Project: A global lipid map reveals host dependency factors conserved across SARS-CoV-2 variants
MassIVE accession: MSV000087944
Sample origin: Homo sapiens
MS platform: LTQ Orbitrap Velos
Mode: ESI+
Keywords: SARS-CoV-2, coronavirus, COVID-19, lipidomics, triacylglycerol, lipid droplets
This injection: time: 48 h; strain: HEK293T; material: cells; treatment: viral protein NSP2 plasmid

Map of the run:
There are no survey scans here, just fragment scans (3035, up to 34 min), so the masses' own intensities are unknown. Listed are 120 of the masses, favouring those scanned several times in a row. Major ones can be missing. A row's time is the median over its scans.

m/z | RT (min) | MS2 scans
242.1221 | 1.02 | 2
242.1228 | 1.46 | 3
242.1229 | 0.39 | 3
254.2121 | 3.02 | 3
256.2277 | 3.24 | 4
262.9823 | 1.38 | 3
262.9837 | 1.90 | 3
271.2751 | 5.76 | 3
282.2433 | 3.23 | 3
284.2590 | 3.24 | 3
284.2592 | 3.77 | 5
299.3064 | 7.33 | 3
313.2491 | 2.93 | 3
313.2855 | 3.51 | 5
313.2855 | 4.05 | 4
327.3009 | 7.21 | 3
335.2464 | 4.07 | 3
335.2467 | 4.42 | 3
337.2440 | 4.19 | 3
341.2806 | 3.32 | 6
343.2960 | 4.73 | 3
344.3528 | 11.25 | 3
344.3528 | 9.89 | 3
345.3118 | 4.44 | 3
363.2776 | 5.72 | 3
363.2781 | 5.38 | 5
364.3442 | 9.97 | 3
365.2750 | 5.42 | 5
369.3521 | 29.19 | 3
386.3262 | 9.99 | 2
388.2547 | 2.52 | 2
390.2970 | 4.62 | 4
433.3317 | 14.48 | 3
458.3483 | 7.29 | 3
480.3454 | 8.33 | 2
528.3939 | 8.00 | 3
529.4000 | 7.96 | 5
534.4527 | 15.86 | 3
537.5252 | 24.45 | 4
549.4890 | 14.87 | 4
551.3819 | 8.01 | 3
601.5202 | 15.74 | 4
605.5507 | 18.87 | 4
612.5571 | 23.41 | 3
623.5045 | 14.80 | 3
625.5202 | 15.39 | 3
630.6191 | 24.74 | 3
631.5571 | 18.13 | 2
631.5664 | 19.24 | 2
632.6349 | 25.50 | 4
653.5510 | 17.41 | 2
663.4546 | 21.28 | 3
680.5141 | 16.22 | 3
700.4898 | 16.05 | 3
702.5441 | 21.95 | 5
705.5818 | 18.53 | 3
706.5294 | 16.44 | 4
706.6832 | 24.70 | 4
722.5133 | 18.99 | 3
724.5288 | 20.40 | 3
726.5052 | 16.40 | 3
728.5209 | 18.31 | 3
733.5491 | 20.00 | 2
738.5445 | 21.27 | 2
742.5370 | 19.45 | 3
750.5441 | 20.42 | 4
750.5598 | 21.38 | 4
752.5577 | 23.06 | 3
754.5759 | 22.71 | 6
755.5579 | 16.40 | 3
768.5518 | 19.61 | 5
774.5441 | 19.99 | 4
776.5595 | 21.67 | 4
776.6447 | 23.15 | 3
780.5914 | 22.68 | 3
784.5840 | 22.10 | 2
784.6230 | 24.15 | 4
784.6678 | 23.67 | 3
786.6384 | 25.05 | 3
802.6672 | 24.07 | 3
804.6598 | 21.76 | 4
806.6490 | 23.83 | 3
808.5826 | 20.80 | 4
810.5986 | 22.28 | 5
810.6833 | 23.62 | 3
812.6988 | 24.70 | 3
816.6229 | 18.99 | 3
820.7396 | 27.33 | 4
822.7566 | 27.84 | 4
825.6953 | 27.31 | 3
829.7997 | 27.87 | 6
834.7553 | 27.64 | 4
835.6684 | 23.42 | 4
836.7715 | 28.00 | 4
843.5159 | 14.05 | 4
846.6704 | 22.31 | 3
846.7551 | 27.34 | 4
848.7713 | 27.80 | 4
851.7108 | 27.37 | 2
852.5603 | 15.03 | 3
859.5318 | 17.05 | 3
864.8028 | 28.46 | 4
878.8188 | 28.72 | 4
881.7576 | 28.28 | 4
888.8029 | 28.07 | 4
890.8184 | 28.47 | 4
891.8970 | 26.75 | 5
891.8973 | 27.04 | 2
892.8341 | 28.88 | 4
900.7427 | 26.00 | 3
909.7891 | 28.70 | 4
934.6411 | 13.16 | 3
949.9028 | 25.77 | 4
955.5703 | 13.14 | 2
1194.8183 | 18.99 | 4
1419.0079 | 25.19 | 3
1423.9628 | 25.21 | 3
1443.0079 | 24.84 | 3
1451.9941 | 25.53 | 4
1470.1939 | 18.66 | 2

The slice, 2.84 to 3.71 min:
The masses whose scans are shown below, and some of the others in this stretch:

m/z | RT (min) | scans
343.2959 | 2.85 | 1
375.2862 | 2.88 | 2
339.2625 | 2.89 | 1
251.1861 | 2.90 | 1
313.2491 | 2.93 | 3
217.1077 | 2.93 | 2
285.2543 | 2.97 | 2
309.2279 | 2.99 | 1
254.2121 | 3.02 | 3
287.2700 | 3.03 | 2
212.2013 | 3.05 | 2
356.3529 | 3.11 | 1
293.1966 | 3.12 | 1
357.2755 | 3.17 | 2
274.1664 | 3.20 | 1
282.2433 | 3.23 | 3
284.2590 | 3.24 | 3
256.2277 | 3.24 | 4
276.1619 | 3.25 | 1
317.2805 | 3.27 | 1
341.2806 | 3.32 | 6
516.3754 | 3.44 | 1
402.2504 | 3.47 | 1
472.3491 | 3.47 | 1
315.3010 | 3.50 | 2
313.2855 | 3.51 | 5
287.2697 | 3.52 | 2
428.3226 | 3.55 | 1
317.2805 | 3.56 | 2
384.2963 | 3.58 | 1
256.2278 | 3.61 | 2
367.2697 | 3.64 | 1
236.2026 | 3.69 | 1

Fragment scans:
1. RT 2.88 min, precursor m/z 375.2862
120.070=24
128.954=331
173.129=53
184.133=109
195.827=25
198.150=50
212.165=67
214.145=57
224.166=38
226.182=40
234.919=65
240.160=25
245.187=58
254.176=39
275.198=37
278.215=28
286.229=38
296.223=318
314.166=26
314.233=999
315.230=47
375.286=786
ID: Best ion formula, uncertain: C19H39N2O5+. This ion alone may not settle the call.
Peak assignments:
- 173.129 C8H17N2O2+
- 184.133 C10H18NO2+ (C9H21NO3 lost)
- 198.150 C11H20NO2+ (C8H19NO3 lost)
- 212.165 C12H22NO2+ (C7H17NO3 lost)
- 245.187 C12H25N2O3+ (C7H14O2 lost)
- 296.223 C17H30NO3+
- 314.233 C17H32NO4+ (C2H7NO lost)
- 375.286 C19H39N2O5+ (precursor)

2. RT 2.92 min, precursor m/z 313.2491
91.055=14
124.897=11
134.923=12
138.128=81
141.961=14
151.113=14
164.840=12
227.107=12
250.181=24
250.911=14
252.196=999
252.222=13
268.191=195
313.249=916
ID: Formula C17H32N2O3 ([M+H]+), rings plus double bonds: 3. No structure assigned.
Peak assignments:
- 138.128 C9H16N+ (C8H17NO3 lost)
- 252.196 C15H26NO2+ (C2H7NO lost)
- 268.191 C15H26NO3+ (C2H7N lost)
- 313.249 C17H33N2O3+ (precursor)

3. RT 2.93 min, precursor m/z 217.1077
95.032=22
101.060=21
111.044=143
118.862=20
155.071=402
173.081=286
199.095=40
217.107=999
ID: [M+H]+ of C10H16O5; best candidate, uncertain: Lactone G (AA-DEG), O=C1CCCCC(=O)OCCOCCO1. A better scan would help confirm this.
Possible structures (probability):
- 0.59 Lactone G (AA-DEG), O=C1CCCCC(=O)OCCOCCO1 as [M+H]+
- 0.06 bis(2-hydroxyethyl) hexanedioate, O=C(CCCCC(=O)OCCO)OCCO as [M+H-H2O]+
- 0.05 6-[2-(2-hydroxyethoxy)ethoxy]-6-oxohexanoic acid, O=C(O)CCCCC(=O)OCCOCCO as [M+H-H2O]+
- 0.30 other
Peak assignments:
- 101.060 C5H9O2+ (C5H8O3 lost)
- 111.044 C6H7O2+ (C4H10O3 lost)
- 155.071 C8H11O3+ (C2H6O2 lost)
- 173.081 C8H13O4+ (C2H4O lost)
- 217.107 C10H17O5+ (precursor)

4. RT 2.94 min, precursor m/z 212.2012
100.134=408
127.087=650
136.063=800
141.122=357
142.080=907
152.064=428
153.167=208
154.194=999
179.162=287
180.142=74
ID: Best ion formula, uncertain: C13H26NO+. Some main peaks are unassigned, so the spectrum may be mixed.

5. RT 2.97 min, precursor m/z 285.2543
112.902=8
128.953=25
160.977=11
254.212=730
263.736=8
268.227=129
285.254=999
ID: C16H33N2O2+; most likely C16H32N2O2 as [M+H]+. No structure assigned.
Peak assignments:
- 254.212 C15H28NO2+ (CH5N lost)
- 268.227 C16H30NO2+ (NH3 lost)
- 285.254 C16H33N2O2+ (precursor)

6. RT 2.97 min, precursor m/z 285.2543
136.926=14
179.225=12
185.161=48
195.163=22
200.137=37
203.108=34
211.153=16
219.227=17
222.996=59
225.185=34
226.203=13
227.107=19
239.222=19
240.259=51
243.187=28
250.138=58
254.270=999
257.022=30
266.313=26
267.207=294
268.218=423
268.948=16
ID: Ion formula C16H33N2O2+; adduct and structure open. A better scan would help confirm this. Some main peaks are unassigned, so the spectrum may be mixed.

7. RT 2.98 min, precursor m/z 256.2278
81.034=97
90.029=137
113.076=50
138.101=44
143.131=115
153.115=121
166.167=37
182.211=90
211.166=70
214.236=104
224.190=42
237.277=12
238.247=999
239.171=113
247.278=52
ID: Ion formula C15H30NO2+; adduct and structure open. A better scan would help confirm this. Some main peaks are unassigned, so the spectrum may be mixed.

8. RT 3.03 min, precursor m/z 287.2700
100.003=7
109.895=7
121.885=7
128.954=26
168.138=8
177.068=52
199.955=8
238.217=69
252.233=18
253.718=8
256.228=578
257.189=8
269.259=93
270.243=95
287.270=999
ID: C16H35N2O2+; most likely C16H34N2O2 as [M+H]+. No structure assigned.
Peak assignments:
- 238.217 C15H28NO+
- 256.228 C15H30NO2+ (CH5N lost)
- 269.259 C16H33N2O+ (H2O lost)
- 270.243 C16H32NO2+ (NH3 lost)
- 287.270 C16H35N2O2+ (precursor)

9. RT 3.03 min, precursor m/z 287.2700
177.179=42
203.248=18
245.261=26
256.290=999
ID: Ion formula C16H35N2O2+; adduct and structure open. A better scan would help confirm this. Some main peaks are unassigned, so the spectrum may be mixed.

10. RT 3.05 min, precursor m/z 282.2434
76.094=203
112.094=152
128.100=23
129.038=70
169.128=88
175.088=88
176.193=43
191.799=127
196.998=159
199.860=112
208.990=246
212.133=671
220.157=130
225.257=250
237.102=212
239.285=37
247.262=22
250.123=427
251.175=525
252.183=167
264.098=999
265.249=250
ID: Best ion formula, uncertain: C17H32NO2+. A better scan would help confirm this. Some main peaks are unassigned, so the spectrum may be mixed.

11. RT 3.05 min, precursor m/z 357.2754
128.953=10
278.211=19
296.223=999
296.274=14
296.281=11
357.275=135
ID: Ion formula C19H37N2O4+; adduct and structure open. A better scan would help confirm this.
Peak assignments:
- 296.223 C17H30NO3+ (C2H7NO lost)
- 357.275 C19H37N2O4+ (precursor)

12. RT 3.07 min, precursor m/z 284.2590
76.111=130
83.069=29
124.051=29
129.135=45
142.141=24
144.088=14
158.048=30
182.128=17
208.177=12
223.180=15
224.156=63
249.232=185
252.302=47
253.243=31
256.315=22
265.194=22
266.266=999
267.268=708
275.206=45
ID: Best ion formula, uncertain: C17H34NO2+. A better scan would help confirm this. Some main peaks are unassigned, so the spectrum may be mixed.

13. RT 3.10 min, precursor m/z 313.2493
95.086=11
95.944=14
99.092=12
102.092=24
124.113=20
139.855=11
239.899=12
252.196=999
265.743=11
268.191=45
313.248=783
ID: C17H33N2O3+ fits the precursor's mass; [M+H]+ of C17H32N2O3. Structure not assigned.
Peak assignments:
- 252.196 C15H26NO2+ (C2H7NO lost)
- 268.191 C15H26NO3+ (C2H7N lost)
- 313.248 C17H33N2O3+ (precursor)

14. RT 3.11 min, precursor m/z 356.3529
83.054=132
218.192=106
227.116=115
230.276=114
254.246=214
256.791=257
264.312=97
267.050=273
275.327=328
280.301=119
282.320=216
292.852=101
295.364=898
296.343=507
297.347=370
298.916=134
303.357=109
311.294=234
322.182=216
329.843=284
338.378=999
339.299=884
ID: Best ion formula, uncertain: C22H46NO2+. Some main peaks are unassigned, so the spectrum may be mixed.

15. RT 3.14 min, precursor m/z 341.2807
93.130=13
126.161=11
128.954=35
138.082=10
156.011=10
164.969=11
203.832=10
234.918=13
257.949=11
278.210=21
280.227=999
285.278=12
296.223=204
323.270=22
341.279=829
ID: Best ion formula, uncertain: C19H37N2O3+.
Peak assignments:
- 280.227 C17H30NO2+ (C2H7NO lost)
- 296.223 C17H30NO3+ (C2H7N lost)
- 341.279 C19H37N2O3+ (precursor)

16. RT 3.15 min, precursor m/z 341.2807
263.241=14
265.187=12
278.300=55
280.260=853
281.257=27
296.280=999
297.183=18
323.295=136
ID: Best ion formula, uncertain: C19H37N2O3+. A better scan would help confirm this.

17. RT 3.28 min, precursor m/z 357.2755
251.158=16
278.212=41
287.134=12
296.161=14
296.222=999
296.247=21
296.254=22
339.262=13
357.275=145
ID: Best ion formula, uncertain: C19H37N2O4+.
Peak assignments:
- 278.212 C17H28NO2+
- 296.222 C17H30NO3+ (C2H7NO lost)
- 357.275 C19H37N2O4+ (precursor)

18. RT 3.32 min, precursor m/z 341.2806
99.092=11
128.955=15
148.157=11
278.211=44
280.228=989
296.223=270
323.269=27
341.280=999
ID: Best ion formula, uncertain: C19H37N2O3+.
Peak assignments:
- 278.211 C17H28NO2+
- 280.228 C17H30NO2+ (C2H7NO lost)
- 296.223 C17H30NO3+ (C2H7N lost)
- 341.280 C19H37N2O3+ (precursor)

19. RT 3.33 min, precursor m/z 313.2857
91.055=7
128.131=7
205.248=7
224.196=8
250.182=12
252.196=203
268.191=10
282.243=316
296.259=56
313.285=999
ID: Ion formula C18H37N2O2+; adduct and structure open.
Peak assignments:
- 282.243 C17H32NO2+ (CH5N lost)
- 296.259 C18H34NO2+ (NH3 lost)
- 313.285 C18H37N2O2+ (precursor)

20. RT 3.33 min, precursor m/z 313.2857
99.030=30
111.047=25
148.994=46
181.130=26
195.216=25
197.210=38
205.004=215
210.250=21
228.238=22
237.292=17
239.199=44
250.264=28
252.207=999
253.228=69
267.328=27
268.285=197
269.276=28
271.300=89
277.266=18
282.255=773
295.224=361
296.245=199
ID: Ion formula C18H37N2O2+; adduct and structure open. A better scan would help confirm this.

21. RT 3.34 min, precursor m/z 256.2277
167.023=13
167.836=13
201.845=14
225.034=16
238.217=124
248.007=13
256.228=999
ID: Ion formula C15H30NO2+; adduct and structure open.
Peak assignments:
- 238.217 C15H28NO+ (H2O lost)
- 256.228 C15H30NO2+ (precursor)

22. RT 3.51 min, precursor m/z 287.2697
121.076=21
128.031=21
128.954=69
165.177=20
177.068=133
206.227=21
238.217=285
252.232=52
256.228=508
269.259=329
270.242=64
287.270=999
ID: C16H35N2O2+; most likely C16H34N2O2 as [M+H]+. No structure assigned.
Peak assignments:
- 238.217 C15H28NO+
- 252.232 C16H30NO+ (H2O + NH3 lost)
- 256.228 C15H30NO2+ (CH5N lost)
- 269.259 C16H33N2O+ (H2O lost)
- 270.242 C16H32NO2+ (NH3 lost)
- 287.270 C16H35N2O2+ (precursor)

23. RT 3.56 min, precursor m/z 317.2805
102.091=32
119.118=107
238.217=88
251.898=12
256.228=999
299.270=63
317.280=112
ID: C17H37N2O3+; most likely C17H36N2O3 as [M+H]+. No structure assigned.
Possible structures for C17H36N2O3 [M+H]+ (probability):
- 0.08 O=C(CCCCCCCCCCCO)NCCCNCCO (in silico)
- 0.07 CCCCCCCCCC(O)CC(=O)NCCCNCCO (in silico)
- 0.85 other
Peak assignments:
- 119.118 C5H15N2O+ (C12H22O2 lost)
- 238.217 C15H28NO+
- 256.228 C15H30NO2+ (C2H7NO lost)
- 299.270 C17H35N2O2+ (H2O lost)
- 317.280 C17H37N2O3+ (precursor)

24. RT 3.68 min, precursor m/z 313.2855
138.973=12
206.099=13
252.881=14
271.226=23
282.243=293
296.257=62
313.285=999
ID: Ion formula C18H37N2O2+; adduct and structure open.
Possible structures for C18H36N2O2 [M+H]+ (probability):
- 0.12 N-[6-(methylamino)hexyl]-10-oxoundecanamide, CNCCCCCCNC(=O)CCCCCCCCC(C)=O
- 0.88 other
Peak assignments:
- 282.243 C17H32NO2+ (CH5N lost)
- 313.285 C18H37N2O2+ (precursor)

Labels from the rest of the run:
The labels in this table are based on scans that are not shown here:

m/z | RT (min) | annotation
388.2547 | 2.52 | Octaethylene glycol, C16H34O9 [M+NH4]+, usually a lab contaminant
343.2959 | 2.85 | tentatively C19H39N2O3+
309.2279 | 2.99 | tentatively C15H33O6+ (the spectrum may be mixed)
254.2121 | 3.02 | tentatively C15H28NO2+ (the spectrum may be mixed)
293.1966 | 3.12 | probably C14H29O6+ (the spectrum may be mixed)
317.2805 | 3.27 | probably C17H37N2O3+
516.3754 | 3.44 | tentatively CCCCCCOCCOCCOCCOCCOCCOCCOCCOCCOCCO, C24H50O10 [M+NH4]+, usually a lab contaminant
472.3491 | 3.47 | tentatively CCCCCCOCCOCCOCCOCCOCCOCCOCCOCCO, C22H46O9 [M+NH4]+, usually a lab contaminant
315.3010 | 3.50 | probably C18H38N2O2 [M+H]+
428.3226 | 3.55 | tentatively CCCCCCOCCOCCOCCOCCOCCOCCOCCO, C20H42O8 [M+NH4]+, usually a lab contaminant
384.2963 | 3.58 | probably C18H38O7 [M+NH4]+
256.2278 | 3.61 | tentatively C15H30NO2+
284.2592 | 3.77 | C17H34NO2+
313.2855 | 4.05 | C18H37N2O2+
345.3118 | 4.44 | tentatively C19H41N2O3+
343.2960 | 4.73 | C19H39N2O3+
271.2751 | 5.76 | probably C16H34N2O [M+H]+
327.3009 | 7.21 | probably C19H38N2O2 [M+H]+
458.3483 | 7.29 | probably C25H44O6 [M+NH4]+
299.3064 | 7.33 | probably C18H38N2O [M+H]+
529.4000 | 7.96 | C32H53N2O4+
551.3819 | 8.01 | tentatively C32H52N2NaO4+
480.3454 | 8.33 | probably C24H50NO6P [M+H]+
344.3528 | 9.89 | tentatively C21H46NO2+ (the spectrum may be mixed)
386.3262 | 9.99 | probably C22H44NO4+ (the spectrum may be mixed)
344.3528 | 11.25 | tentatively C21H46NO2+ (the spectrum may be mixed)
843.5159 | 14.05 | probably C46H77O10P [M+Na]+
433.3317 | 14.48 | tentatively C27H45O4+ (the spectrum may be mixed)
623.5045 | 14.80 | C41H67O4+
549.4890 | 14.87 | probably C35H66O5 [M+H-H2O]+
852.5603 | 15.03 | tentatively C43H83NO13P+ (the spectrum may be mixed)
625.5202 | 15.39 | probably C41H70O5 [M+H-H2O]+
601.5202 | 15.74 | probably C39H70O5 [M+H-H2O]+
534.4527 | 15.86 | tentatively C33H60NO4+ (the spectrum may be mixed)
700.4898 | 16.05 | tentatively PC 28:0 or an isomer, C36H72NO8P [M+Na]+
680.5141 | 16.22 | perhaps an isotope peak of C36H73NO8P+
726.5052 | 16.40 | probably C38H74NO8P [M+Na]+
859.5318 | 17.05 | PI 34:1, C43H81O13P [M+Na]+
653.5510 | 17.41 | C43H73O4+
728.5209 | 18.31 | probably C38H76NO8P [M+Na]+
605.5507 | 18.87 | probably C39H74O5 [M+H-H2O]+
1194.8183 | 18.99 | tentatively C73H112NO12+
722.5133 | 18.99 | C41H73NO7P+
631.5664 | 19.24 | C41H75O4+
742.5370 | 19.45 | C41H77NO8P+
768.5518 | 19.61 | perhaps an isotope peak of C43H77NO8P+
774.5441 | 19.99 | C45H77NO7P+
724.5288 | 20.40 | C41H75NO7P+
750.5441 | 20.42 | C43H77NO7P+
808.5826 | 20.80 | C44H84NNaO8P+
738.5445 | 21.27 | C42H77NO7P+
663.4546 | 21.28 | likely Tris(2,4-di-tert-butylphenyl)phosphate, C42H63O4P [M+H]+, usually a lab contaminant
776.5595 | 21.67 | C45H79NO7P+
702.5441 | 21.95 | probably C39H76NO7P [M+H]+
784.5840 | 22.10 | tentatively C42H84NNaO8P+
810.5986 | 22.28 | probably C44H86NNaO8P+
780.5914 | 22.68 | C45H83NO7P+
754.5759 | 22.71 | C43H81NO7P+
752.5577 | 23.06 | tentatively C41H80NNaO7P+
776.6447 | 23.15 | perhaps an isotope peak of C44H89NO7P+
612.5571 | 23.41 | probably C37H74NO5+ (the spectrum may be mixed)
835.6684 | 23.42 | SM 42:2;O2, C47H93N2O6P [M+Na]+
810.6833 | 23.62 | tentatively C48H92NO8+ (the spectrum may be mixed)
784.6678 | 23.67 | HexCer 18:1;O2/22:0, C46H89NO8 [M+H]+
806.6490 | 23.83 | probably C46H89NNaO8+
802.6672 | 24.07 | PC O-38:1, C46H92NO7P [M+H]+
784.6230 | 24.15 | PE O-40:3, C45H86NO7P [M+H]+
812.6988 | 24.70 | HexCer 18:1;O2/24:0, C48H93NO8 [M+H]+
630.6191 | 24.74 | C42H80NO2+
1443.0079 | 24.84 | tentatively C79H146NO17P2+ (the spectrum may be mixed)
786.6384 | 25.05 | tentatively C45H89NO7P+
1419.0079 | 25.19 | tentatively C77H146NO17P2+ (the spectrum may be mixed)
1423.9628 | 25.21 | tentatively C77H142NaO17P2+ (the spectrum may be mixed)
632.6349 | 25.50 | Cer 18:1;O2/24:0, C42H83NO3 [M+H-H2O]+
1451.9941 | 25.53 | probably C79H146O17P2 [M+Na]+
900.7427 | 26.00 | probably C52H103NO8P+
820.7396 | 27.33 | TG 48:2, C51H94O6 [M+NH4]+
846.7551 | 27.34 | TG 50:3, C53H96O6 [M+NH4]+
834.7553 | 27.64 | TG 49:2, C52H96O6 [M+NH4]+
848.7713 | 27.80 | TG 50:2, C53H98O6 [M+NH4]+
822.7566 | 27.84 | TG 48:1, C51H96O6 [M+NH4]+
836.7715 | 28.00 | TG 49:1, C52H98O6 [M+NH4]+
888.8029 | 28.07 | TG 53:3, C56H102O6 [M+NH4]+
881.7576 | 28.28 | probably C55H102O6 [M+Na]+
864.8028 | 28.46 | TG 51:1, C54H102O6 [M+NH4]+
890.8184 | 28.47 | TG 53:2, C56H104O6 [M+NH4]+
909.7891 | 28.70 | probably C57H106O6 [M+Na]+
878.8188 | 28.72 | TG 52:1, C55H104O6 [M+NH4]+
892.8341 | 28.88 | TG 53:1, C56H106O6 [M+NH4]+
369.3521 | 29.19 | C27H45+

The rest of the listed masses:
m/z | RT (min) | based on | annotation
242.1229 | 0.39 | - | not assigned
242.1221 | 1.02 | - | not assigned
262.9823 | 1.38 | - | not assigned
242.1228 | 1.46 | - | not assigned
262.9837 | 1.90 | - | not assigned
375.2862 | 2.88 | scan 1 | tentatively C19H39N2O5+
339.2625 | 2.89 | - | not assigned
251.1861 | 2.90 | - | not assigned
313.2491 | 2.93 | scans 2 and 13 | probably C17H32N2O3 [M+H]+
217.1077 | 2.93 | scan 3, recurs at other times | tentatively Lactone G (AA-DEG), C10H16O5 [M+H]+, usually a lab contaminant (perhaps background, or a peak's tail)
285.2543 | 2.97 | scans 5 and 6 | probably C16H32N2O2 [M+H]+
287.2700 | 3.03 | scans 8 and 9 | probably C16H34N2O2 [M+H]+
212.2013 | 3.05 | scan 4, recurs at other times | tentatively C13H26NO+ (the spectrum may be mixed) (perhaps background, or a peak's tail)
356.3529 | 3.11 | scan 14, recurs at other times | tentatively C22H46NO2+ (the spectrum may be mixed) (perhaps background, or a peak's tail)
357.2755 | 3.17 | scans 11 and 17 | probably C19H37N2O4+
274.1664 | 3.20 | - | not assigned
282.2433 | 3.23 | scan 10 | tentatively C17H32NO2+ (the spectrum may be mixed)
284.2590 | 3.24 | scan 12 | tentatively C17H34NO2+ (the spectrum may be mixed)
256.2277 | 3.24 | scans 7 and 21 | probably C15H30NO2+ (the spectrum may be mixed)
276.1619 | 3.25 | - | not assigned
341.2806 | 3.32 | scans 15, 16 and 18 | tentatively C19H37N2O3+
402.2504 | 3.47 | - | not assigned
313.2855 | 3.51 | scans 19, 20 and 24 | C18H37N2O2+
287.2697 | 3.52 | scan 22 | probably C16H34N2O2 [M+H]+
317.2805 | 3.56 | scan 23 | probably C17H36N2O3 [M+H]+
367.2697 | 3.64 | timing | probably [M+H]+ of the molecule that gives 384.2963 (C18H38O7)
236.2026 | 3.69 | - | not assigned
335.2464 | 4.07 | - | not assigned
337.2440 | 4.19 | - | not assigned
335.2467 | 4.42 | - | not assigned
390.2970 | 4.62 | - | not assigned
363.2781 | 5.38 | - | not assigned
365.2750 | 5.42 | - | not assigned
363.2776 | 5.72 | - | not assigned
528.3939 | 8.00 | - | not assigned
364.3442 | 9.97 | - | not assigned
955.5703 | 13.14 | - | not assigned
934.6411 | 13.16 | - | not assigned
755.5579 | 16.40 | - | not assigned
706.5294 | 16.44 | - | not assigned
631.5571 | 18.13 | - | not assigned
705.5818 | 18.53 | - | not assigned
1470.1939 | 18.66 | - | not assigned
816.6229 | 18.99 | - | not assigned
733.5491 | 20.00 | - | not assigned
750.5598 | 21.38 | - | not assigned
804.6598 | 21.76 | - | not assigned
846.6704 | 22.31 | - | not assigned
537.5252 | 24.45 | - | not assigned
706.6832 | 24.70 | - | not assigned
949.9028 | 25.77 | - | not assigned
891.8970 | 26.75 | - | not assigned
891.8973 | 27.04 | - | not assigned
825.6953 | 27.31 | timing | probably [M+Na]+ of the molecule that gives 820.7396 (TG 48:2)
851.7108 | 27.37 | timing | probably [M+Na]+ of the molecule that gives 846.7551 (TG 50:3)
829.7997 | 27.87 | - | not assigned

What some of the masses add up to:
- At 3.58 min, 2 masses probably come from one molecule, C18H38O7: 384.2963 [M+NH4]+ and 367.2697 [M+H]+.
- At 27.33 min, 2 masses probably come from one molecule, TG 48:2 (C51H94O6): 820.7396 [M+NH4]+ and 825.6953 [M+Na]+.
- At 27.34 min, 2 masses probably come from one molecule, TG 50:3 (C53H96O6): 846.7551 [M+NH4]+ and 851.7108 [M+Na]+.